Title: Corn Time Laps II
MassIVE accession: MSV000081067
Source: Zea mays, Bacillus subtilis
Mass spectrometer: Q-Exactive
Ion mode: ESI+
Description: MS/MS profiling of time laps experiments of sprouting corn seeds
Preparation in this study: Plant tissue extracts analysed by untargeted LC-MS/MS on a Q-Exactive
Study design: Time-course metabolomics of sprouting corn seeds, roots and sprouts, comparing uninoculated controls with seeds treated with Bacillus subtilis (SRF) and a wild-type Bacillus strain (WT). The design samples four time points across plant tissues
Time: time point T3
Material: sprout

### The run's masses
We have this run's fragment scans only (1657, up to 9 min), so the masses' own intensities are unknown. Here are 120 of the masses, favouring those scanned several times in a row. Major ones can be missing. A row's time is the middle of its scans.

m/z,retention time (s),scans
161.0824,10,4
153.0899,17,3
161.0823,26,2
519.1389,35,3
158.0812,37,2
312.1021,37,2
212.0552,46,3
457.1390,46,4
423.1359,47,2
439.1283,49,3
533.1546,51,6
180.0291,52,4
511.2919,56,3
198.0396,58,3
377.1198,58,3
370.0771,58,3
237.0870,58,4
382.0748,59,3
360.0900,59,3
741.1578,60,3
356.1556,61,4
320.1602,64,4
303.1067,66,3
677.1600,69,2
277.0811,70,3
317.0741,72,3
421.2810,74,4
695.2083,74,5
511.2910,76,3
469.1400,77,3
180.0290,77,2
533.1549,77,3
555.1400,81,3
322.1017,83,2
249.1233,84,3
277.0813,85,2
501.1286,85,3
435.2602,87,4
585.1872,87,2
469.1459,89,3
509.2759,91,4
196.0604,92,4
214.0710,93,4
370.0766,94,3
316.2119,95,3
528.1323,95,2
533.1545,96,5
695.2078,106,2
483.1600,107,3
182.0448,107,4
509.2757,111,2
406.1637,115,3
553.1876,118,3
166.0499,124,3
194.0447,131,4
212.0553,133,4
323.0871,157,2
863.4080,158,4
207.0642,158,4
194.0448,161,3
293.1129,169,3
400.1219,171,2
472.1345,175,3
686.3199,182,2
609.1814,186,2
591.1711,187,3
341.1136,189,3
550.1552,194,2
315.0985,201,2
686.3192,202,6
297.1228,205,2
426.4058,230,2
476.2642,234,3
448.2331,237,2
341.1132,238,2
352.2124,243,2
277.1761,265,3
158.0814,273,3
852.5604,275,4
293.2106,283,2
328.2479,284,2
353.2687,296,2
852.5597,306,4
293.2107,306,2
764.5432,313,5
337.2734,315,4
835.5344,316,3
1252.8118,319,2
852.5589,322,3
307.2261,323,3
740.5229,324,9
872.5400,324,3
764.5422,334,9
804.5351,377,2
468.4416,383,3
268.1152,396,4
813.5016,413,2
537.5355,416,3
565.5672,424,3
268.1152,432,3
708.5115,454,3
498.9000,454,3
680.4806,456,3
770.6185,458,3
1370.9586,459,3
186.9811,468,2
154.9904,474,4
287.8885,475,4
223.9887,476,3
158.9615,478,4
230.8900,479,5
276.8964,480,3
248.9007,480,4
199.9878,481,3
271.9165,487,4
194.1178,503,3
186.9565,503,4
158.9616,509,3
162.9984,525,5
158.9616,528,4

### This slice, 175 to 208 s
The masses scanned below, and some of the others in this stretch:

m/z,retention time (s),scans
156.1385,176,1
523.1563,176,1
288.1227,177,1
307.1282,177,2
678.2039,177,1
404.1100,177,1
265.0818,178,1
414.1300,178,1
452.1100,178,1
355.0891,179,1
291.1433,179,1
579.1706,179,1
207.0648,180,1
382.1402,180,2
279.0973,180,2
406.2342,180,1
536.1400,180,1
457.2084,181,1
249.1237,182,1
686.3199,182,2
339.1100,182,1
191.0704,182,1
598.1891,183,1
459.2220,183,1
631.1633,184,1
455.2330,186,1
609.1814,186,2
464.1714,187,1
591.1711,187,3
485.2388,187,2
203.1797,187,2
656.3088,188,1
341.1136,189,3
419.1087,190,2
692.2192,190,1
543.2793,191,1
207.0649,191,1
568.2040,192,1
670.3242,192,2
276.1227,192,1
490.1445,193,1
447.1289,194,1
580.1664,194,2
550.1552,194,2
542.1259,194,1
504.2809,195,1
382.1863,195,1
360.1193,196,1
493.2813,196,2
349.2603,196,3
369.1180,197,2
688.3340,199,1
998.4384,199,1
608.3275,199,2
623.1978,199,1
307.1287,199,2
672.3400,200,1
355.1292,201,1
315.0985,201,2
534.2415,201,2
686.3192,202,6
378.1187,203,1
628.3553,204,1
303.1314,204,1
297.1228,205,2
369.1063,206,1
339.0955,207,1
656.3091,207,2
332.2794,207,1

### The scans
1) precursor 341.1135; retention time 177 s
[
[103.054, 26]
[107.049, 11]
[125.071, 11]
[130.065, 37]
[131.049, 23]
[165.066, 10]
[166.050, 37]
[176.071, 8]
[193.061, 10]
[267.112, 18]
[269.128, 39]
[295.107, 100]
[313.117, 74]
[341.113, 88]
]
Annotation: Ion formula probably C18H17N2O5+.
Annotated peaks: 103.054 C8H7+; 107.049 C7H7O+; 125.071 C6H9N2O+; 130.065 C9H8N+; 131.049 C9H7O+; 165.066 C8H9N2O2+; 166.050 C8H8NO3+; 176.071 C10H10NO2+; 193.061 C9H9N2O3+; 267.112 C16H15N2O2+ loss of C2H2O3; 269.128 C16H17N2O2+ loss of C2O3; 295.107 C17H15N2O3+ loss of CH2O2; 313.117 C17H17N2O4+ loss of CO; 341.113 C18H17N2O5+ precursor

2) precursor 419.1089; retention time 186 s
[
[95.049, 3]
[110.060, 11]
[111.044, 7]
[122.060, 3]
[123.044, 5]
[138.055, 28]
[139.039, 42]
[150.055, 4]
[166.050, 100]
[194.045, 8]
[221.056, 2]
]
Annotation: Formula candidates: C19H19N2O9+, score 0.85. The first would be C19H18N2O9 as [M+H]+. Under C19H19N2O9+: assigned product ions: 194.045 C9H8NO4+, 166.050 C8H8NO3+, 139.039 C7H7O3+, 138.055 C7H8NO2+, 123.044 C7H7O2+, 111.044 C6H7O2+, 110.060 C6H8NO+.

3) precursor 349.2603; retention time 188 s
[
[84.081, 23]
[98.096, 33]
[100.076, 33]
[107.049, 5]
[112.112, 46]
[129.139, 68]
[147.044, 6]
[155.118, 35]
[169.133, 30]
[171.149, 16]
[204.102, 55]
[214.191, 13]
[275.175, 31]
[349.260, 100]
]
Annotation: Ion formula probably C19H33N4O2+.
Annotated peaks: 84.081 C5H10N+; 98.096 C6H12N+; 100.076 C5H10NO+; 107.049 C7H7O+; 112.112 C7H14N+; 129.139 C7H17N2+; 147.044 C9H7O2+; 155.118 C8H15N2O+; 169.133 C9H17N2O+; 171.149 C9H19N2O+; 204.102 C12H14NO2+; 214.191 C11H24N3O+; 275.175 C16H23N2O2+ loss of C3H10N2; 349.260 C19H33N4O2+ precursor
Ranked candidates for C19H32N4O2 [M+H]+: 8-(4-hydroxyphenyl)-1,5,9,13-tetrazacycloheptadecan-6-one, OC1=NCCCNCCCCNCCCNC(c2ccc(O)cc2)C1 (in silico): 0.09; 8-(3-hydroxyphenyl)-1,5,9,13-tetrazacycloheptadecan-6-one, O=C1CC(c2cccc(O)c2)NCCCNCCCCNCCCN1: 0.04; NCCCNCCCCNCCCNC(=O)C=Cc1ccc(O)cc1 (in silico): 0.03; other: 0.84

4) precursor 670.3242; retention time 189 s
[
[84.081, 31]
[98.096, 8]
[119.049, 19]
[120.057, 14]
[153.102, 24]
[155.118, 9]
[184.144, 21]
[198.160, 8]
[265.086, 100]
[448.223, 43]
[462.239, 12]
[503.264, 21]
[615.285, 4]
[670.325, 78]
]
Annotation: Formula candidates: C37H44N5O7+, score 0.12. Fragments with one fitting formula: 155.118 C8H15N2O+, 153.102 C8H13N2O+, 98.096 C6H12N+, 84.081 C5H10N+.

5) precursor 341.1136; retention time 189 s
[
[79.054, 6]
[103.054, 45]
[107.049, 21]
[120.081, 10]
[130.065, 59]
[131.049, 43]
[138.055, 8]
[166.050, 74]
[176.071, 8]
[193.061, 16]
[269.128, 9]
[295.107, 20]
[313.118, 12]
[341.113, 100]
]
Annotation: Ion formula probably C18H17N2O5+.
Annotated peaks: 79.054 C6H7+; 103.054 C8H7+; 107.049 C7H7O+; 120.081 C8H10N+; 130.065 C9H8N+; 131.049 C9H7O+; 138.055 C7H8NO2+; 166.050 C8H8NO3+; 176.071 C10H10NO2+; 193.061 C9H9N2O3+; 269.128 C16H17N2O2+ loss of C2O3; 295.107 C17H15N2O3+ loss of CH2O2; 313.118 C17H17N2O4+ loss of CO; 341.113 C18H17N2O5+ precursor

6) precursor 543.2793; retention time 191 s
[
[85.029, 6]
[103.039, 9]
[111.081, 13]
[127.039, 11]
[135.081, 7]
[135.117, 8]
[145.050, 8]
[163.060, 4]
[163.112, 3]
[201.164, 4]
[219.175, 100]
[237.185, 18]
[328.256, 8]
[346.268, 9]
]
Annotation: Likely formula C27H42O11 ([M+H]+, ion C27H43O11+).
Annotated peaks: 85.029 C4H5O2+; 103.039 C4H7O3+; 111.081 C7H11O+; 127.039 C6H7O3+; 135.081 C9H11O+; 135.117 C10H15+; 145.050 C6H9O4+; 219.175 C15H23O+; 237.185 C15H25O2+

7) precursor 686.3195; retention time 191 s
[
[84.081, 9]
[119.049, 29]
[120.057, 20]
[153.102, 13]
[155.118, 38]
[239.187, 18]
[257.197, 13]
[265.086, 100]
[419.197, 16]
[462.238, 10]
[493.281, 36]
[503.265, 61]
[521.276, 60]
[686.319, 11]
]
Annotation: Formula candidates: C38H48N5O3S2+, score 0.18. Fragments with one fitting formula: 155.118 C8H15N2O+, 153.102 C8H13N2O+, 84.081 C5H10N+.

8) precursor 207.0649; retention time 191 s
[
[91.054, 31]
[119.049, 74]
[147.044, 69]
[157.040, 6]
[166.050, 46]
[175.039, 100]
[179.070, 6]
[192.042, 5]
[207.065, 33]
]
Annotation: Composition C11H11O4+; not identified further. Class: Cinnamic acids and derivatives.
Annotated peaks: 91.054 C7H7+; 119.049 C8H7O+ loss of C3H4O3; 147.044 C9H7O2+ loss of C2H4O2; 175.039 C10H7O3+ loss of CH4O; 179.070 C10H11O3+ loss of CO; 207.065 C11H11O4+ precursor

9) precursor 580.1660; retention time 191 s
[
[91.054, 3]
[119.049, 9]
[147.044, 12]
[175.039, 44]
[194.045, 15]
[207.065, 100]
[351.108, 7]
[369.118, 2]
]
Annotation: Likely formula C26H29NO14 ([M+H]+, ion C26H30NO14+). Class: Cinnamic acids and derivatives.
Annotated peaks: 119.049 C8H7O+; 147.044 C9H7O2+; 175.039 C10H7O3+; 194.045 C9H8NO4+; 207.065 C11H11O4+; 351.108 C17H19O8+

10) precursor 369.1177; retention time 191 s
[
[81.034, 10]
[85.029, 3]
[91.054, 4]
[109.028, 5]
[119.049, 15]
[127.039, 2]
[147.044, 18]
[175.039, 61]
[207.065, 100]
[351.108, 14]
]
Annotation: Composition C17H21O9+; not identified further. Class: Cinnamic acids and derivatives.
Annotated peaks: 81.034 C5H5O+; 91.054 C7H7+; 109.028 C6H5O2+; 119.049 C8H7O+; 147.044 C9H7O2+; 175.039 C10H7O3+; 207.065 C11H11O4+; 351.108 C17H19O8+ loss of H2O

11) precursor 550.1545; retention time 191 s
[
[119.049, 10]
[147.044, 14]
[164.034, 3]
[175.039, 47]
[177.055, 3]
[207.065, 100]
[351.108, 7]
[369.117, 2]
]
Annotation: Composition C25H28NO13+; not identified further.
Annotated peaks: 119.049 C8H7O+; 147.044 C9H7O2+; 175.039 C10H7O3+; 207.065 C11H11O4+; 351.108 C17H19O8+

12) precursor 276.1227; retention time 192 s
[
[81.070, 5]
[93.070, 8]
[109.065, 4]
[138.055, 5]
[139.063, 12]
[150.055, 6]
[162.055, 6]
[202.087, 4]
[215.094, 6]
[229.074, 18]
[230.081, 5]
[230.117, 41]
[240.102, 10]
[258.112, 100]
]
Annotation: Likely formula C15H17NO4 ([M+H]+, ion C15H18NO4+).
Annotated peaks: 81.070 C6H9+; 93.070 C7H9+; 138.055 C7H8NO2+; 139.063 C7H9NO2+•; 150.055 C8H8NO2+; 162.055 C9H8NO2+; 229.074 C13H11NO3+•; 230.081 C13H12NO3+ loss of C2H6O; 230.117 C14H16NO2+ loss of CH2O2; 240.102 C15H14NO2+ loss of 2 H2O; 258.112 C15H16NO3+ loss of H2O

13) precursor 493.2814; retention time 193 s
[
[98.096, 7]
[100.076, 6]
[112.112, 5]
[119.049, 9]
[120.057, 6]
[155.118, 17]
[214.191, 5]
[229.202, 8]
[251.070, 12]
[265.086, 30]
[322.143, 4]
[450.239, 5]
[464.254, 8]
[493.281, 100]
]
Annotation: [M+H]+ of C28H36N4O4; a weak lead is O=C1C2c3cc(ccc3OC2c2ccc(O)cc2)C2CC(O)=NCCCN1CCCCNCCCN2 or something close to it. Class: 2-arylbenzofuran flavonoids.
Annotated peaks: 98.096 C6H12N+; 100.076 C5H10NO+; 112.112 C7H14N+; 119.049 C8H7O+; 120.057 C8H8O+•; 155.118 C8H15N2O+; 214.191 C11H24N3O+; 229.202 C11H25N4O+; 251.070 C16H11O3+; 265.086 C17H13O3+; 322.143 C20H20NO3+; 450.239 C26H32N3O4+ loss of C2H5N; 464.254 C27H34N3O4+ loss of CH3N; 493.281 C28H37N4O4+ precursor
Ranked candidates for C28H36N4O4 [M+H]+: O=C1C2c3cc(ccc3OC2c2ccc(O)cc2)C2CC(O)=NCCCN1CCCCNCCCN2: 0.35; O=C1CC2NCCCNCCCCN(CCCN1)C(=O)C=Cc1ccc(O)c(c1)Oc1ccc2cc1: 0.12; O=C1CC2NCCCNCCCCN(CCCN1)C(=O)C1c3c(cccc32)OC1c1ccc(O)cc1: 0.11; O=C1CC2NCCCCNCCCN(CCCN1)C(=O)C1c3cc2ccc3OC1c1ccc(O)cc1: 0.06; other: 0.36

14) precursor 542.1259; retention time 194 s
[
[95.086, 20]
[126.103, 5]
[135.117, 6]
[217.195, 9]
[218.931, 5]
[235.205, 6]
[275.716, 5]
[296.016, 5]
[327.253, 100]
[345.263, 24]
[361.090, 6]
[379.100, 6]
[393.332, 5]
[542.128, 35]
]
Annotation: Ion formula probably C24H25NNaO12+. This ion alone may not settle the call. Some main peaks are unassigned, so the spectrum may be mixed.

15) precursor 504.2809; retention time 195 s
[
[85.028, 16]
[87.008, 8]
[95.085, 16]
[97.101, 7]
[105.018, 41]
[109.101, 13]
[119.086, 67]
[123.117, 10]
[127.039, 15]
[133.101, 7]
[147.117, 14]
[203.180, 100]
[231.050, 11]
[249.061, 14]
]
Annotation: Likely formula C24H38O10 ([M+NH4]+, ion C24H42NO10+). Class: Prenol lipids.
Annotated peaks: 85.028 C4H5O2+; 87.008 C3H3O3+; 95.085 C7H11+; 97.101 C7H13+; 105.018 C3H5O4+; 109.101 C8H13+; 119.086 C9H11+; 123.117 C9H15+; 127.039 C6H7O3+; 133.101 C10H13+; 147.117 C11H15+; 203.180 C15H23+; 231.050 C9H11O7+; 249.061 C9H13O8+

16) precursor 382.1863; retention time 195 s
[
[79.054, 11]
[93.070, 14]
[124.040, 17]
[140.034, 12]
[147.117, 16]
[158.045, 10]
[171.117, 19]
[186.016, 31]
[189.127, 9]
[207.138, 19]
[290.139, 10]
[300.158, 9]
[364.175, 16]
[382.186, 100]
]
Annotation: Ion formula probably C19H28NO7+.
Annotated peaks: 79.054 C6H7+; 93.070 C7H9+; 124.040 C6H6NO2+; 140.034 C6H6NO3+; 147.117 C11H15+; 158.045 C6H8NO4+; 171.117 C13H15+; 186.016 C7H6O6+•; 189.127 C13H17O+; 207.138 C13H19O2+; 290.139 C16H20NO4+ loss of C3H8O3; 300.158 C18H22NO3+; 364.175 C19H26NO6+ loss of H2O; 382.186 C19H28NO7+ precursor

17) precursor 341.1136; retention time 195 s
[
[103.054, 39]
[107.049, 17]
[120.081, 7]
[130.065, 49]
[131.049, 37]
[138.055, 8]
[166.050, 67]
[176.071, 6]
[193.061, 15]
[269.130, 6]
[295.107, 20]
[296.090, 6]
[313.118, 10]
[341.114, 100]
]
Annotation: Ion formula probably C18H17N2O5+.
Annotated peaks: 103.054 C8H7+; 107.049 C7H7O+; 120.081 C8H10N+; 130.065 C9H8N+; 131.049 C9H7O+; 138.055 C7H8NO2+; 166.050 C8H8NO3+; 176.071 C10H10NO2+; 193.061 C9H9N2O3+; 269.130 C16H17N2O2+ loss of C2O3; 295.107 C17H15N2O3+ loss of CH2O2; 313.118 C17H17N2O4+ loss of CO; 341.114 C18H17N2O5+ precursor

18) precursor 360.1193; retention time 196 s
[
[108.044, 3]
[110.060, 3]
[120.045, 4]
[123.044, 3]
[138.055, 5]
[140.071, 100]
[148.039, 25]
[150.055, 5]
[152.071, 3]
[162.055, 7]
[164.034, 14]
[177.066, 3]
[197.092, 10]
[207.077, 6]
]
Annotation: Formula candidates: C17H18N3O6+, score 0.74. The first would be C17H17N3O6 as [M+H]+. Under C17H18N3O6+: fragments: 207.077 C10H11N2O3+, 197.092 C9H13N2O3+, 164.034 C8H6NO3+, 162.055 C9H8NO2+, 150.055 C8H8NO2+, 148.039 C8H6NO2+, 140.071 C7H10NO2+, 138.055 C7H8NO2+.

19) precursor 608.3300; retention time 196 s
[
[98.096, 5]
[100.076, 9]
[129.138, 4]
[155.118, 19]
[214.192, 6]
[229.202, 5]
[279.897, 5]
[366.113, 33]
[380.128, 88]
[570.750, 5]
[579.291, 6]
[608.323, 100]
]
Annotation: Fragments with one fitting formula: 155.118 C8H15N2O+, 100.076 C5H10NO+, 98.096 C6H12N+.

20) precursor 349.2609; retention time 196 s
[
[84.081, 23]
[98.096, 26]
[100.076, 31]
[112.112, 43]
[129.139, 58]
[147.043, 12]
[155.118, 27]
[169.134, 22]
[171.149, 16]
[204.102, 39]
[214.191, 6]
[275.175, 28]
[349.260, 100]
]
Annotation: Ion formula probably C19H33N4O2+.
Annotated peaks: 84.081 C5H10N+; 98.096 C6H12N+; 100.076 C5H10NO+; 112.112 C7H14N+; 129.139 C7H17N2+; 147.043 C9H7O2+; 155.118 C8H15N2O+; 169.134 C9H17N2O+; 171.149 C9H19N2O+; 204.102 C12H14NO2+; 214.191 C11H24N3O+; 275.175 C16H23N2O2+ loss of C3H10N2; 349.260 C19H33N4O2+ precursor
Ranked candidates for C19H32N4O2 [M+H]+: 8-(4-hydroxyphenyl)-1,5,9,13-tetrazacycloheptadecan-6-one, OC1=NCCCNCCCCNCCCNC(c2ccc(O)cc2)C1 (in silico): 0.09; 8-(3-hydroxyphenyl)-1,5,9,13-tetrazacycloheptadecan-6-one, O=C1CC(c2cccc(O)c2)NCCCNCCCCNCCCN1: 0.04; NCCCNCCCCNCCCNC(=O)C=Cc1ccc(O)cc1 (in silico): 0.03; other: 0.84

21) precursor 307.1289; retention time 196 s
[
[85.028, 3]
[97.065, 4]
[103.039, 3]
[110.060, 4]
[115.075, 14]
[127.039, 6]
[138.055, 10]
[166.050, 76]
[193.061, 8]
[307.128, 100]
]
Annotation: Ion formula probably C15H19N2O5+. This ion alone may not settle the call.
Annotated peaks: 97.065 C6H9O+; 110.060 C6H8NO+; 115.075 C6H11O2+; 127.039 C6H7O3+; 138.055 C7H8NO2+; 166.050 C8H8NO3+; 193.061 C9H9N2O3+; 307.128 C15H19N2O5+ precursor

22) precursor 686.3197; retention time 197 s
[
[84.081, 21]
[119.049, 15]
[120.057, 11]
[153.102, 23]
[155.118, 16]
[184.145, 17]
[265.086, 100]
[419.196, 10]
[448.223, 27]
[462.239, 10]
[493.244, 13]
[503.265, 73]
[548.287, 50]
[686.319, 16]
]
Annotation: Fragments with one fitting formula: 155.118 C8H15N2O+, 153.102 C8H13N2O+, 84.081 C5H10N+.

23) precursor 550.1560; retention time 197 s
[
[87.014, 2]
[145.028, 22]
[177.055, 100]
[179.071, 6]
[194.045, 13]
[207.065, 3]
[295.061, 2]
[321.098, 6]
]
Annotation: Likely formula C25H27NO13 ([M+H]+, ion C25H28NO13+). Class: Cinnamic acids and derivatives.
Annotated peaks: 145.028 C9H5O2+; 177.055 C10H9O3+; 179.071 C10H11O3+; 194.045 C9H8NO4+; 321.098 C16H17O7+

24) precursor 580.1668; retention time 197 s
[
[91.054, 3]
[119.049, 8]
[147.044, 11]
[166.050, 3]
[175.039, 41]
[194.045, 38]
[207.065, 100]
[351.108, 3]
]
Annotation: Ion formula probably C26H30NO14+. Class: Cinnamic acids and derivatives.
Annotated peaks: 119.049 C8H7O+; 147.044 C9H7O2+; 175.039 C10H7O3+; 194.045 C9H8NO4+; 207.065 C11H11O4+

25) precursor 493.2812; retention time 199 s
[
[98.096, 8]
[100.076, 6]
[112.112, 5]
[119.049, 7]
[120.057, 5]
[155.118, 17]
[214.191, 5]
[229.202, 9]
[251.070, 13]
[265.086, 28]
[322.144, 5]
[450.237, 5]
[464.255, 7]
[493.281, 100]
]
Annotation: [M+H]+ of C28H36N4O4; a weak lead is O=C1C2c3cc(ccc3OC2c2ccc(O)cc2)C2CC(O)=NCCCN1CCCCNCCCN2 or something close to it. Class: 2-arylbenzofuran flavonoids.
Annotated peaks: 98.096 C6H12N+; 100.076 C5H10NO+; 112.112 C7H14N+; 119.049 C8H7O+; 120.057 C8H8O+•; 155.118 C8H15N2O+; 214.191 C11H24N3O+; 229.202 C11H25N4O+; 251.070 C16H11O3+; 265.086 C17H13O3+; 322.144 C20H20NO3+; 450.237 C26H32N3O4+ loss of C2H5N; 464.255 C27H34N3O4+ loss of CH3N; 493.281 C28H37N4O4+ precursor
Ranked candidates for C28H36N4O4 [M+H]+: O=C1C2c3cc(ccc3OC2c2ccc(O)cc2)C2CC(O)=NCCCN1CCCCNCCCN2: 0.35; O=C1CC2NCCCNCCCCN(CCCN1)C(=O)C=Cc1ccc(O)c(c1)Oc1ccc2cc1: 0.12; O=C1CC2NCCCNCCCCN(CCCN1)C(=O)C1c3c(cccc32)OC1c1ccc(O)cc1: 0.11; O=C1CC2NCCCCNCCCN(CCCN1)C(=O)C1c3cc2ccc3OC1c1ccc(O)cc1: 0.06; other: 0.36

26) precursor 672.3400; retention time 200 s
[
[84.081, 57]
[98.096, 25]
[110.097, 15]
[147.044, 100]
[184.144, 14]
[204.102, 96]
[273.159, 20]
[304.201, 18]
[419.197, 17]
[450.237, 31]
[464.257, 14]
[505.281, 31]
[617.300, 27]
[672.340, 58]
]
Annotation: Fragments with one fitting formula: 110.097 C7H12N+, 98.096 C6H12N+, 84.081 C5H10N+.

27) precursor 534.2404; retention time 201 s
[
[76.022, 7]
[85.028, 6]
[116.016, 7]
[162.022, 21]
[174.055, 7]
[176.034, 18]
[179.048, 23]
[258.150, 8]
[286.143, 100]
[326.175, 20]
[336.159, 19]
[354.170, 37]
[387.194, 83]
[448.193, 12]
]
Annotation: Fragments with one fitting formula: 85.028 C4H5O2+.

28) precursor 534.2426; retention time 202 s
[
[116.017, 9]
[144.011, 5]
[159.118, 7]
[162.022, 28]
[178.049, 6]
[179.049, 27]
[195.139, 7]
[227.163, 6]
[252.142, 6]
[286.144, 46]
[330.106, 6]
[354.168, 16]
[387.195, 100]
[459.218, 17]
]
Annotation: Formula candidates: C30H36N3O4S+, score 0.32.

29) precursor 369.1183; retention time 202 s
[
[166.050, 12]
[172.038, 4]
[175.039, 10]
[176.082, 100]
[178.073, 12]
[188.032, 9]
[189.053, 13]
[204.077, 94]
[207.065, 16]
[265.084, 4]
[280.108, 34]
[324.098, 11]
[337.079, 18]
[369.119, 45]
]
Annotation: Composition C17H21O9+; not identified further. This scan alone may not settle the call.

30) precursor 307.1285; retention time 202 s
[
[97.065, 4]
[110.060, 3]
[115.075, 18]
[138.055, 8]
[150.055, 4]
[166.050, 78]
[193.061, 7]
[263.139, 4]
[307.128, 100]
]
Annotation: Ion formula probably C15H19N2O5+. This ion alone may not settle the call.
Annotated peaks: 97.065 C6H9O+; 115.075 C6H11O2+; 138.055 C7H8NO2+; 150.055 C8H8NO2+; 166.050 C8H8NO3+; 193.061 C9H9N2O3+; 263.139 C14H19N2O3+ loss of CO2; 307.128 C15H19N2O5+ precursor

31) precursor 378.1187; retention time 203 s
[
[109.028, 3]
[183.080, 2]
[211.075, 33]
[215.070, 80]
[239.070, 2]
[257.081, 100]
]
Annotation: Ion C18H20NO8+; neutral C18H16O8, RDBE 11; structure open.
Annotated peaks: 211.075 C14H11O2+; 215.070 C13H11O3+; 257.081 C15H13O4+

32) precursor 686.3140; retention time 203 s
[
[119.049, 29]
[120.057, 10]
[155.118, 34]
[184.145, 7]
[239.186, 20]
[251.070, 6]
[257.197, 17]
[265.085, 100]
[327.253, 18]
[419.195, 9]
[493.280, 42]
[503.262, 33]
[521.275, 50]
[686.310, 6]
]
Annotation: Fragments with one fitting formula: 155.118 C8H15N2O+.

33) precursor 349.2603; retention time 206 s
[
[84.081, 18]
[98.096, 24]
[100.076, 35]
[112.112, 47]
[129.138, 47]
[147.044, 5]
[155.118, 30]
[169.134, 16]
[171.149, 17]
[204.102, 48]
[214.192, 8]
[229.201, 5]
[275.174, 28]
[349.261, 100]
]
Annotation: Ion formula probably C19H33N4O2+.
Annotated peaks: 84.081 C5H10N+; 98.096 C6H12N+; 100.076 C5H10NO+; 112.112 C7H14N+; 129.138 C7H17N2+; 147.044 C9H7O2+; 155.118 C8H15N2O+; 169.134 C9H17N2O+; 171.149 C9H19N2O+; 204.102 C12H14NO2+; 214.192 C11H24N3O+; 275.174 C16H23N2O2+ loss of C3H10N2; 349.261 C19H33N4O2+ precursor
Ranked candidates for C19H32N4O2 [M+H]+: 8-(4-hydroxyphenyl)-1,5,9,13-tetrazacycloheptadecan-6-one, OC1=NCCCNCCCCNCCCNC(c2ccc(O)cc2)C1 (in silico): 0.09; 8-(3-hydroxyphenyl)-1,5,9,13-tetrazacycloheptadecan-6-one, O=C1CC(c2cccc(O)c2)NCCCNCCCCNCCCN1: 0.04; NCCCNCCCCNCCCNC(=O)C=Cc1ccc(O)cc1 (in silico): 0.03; other: 0.84

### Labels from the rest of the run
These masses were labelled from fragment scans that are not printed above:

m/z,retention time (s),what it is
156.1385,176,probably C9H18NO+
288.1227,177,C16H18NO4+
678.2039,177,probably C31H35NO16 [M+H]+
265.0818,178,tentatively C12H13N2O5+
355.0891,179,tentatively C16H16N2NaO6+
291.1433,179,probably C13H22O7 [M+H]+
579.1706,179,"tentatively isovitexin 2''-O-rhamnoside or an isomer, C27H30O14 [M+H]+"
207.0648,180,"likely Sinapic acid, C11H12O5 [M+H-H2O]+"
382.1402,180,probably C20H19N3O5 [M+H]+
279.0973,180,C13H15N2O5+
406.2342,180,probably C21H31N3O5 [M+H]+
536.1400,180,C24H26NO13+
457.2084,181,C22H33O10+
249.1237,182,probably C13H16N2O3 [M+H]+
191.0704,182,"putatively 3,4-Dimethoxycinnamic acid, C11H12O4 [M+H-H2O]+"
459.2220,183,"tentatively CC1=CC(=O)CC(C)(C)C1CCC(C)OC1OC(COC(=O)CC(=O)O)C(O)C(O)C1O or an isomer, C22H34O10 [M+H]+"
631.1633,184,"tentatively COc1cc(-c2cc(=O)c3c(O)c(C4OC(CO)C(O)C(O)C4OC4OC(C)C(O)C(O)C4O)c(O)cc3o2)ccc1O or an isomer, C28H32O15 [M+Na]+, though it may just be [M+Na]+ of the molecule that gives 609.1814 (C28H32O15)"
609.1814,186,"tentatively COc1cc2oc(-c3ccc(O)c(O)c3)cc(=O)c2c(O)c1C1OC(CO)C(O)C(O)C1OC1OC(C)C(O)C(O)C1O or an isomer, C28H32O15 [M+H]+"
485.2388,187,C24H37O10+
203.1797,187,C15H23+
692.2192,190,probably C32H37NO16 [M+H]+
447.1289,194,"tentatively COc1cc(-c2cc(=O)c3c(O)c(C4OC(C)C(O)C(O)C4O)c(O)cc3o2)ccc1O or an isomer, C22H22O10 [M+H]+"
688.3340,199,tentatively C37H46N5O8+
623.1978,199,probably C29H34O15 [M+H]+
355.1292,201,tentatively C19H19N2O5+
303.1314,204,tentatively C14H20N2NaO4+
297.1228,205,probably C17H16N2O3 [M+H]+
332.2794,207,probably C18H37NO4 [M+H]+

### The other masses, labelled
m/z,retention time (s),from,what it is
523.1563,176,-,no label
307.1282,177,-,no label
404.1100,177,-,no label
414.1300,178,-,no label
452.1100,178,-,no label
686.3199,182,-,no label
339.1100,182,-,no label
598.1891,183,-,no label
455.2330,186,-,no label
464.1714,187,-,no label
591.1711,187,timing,probably [M+H-H2O]+ of the molecule that gives 609.1814 (C28H32O15)
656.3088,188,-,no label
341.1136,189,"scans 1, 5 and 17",tentatively C18H17N2O5+
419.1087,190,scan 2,no label
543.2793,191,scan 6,probably C27H42O11 [M+H]+
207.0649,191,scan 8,C11H11O4+
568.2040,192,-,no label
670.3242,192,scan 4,no label
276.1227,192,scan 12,probably C15H17NO4 [M+H]+
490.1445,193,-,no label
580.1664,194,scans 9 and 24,probably C26H29NO14 [M+H]+
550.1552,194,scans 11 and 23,probably C25H27NO13 [M+H]+
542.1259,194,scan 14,tentatively C24H25NNaO12+ (the spectrum may be mixed)
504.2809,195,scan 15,probably C24H38O10 [M+NH4]+
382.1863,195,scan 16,tentatively C19H28NO7+
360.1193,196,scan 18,no label
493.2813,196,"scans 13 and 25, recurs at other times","tentatively O=C1C2c3cc(ccc3OC2c2ccc(O)cc2)C2CC(O)=NCCCN1CCCCNCCCN2 or an isomer, C28H36N4O4 [M+H]+ (perhaps background, or a peak's tail)"
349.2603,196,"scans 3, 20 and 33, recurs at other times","tentatively C19H33N4O2+ (perhaps background, or a peak's tail)"
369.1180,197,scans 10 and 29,C17H21O9+
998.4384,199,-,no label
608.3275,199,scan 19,no label
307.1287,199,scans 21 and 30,tentatively C15H19N2O5+
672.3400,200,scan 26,no label
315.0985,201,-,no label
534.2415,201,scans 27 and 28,no label
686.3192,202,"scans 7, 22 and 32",no label
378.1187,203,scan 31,C18H20NO8+
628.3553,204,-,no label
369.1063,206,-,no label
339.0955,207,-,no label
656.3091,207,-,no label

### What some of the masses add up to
- At 186 s, 2 masses probably come from one molecule, tentatively COc1cc2oc(-c3ccc(O)c(O)c3)cc(=O)c2c(O)c1C1OC(CO)C(O)C(O)C1OC1OC(C)C(O)C(O)C1O or an isomer (C28H32O15): 609.1814 [M+H]+ and 591.1711 [M+H-H2O]+.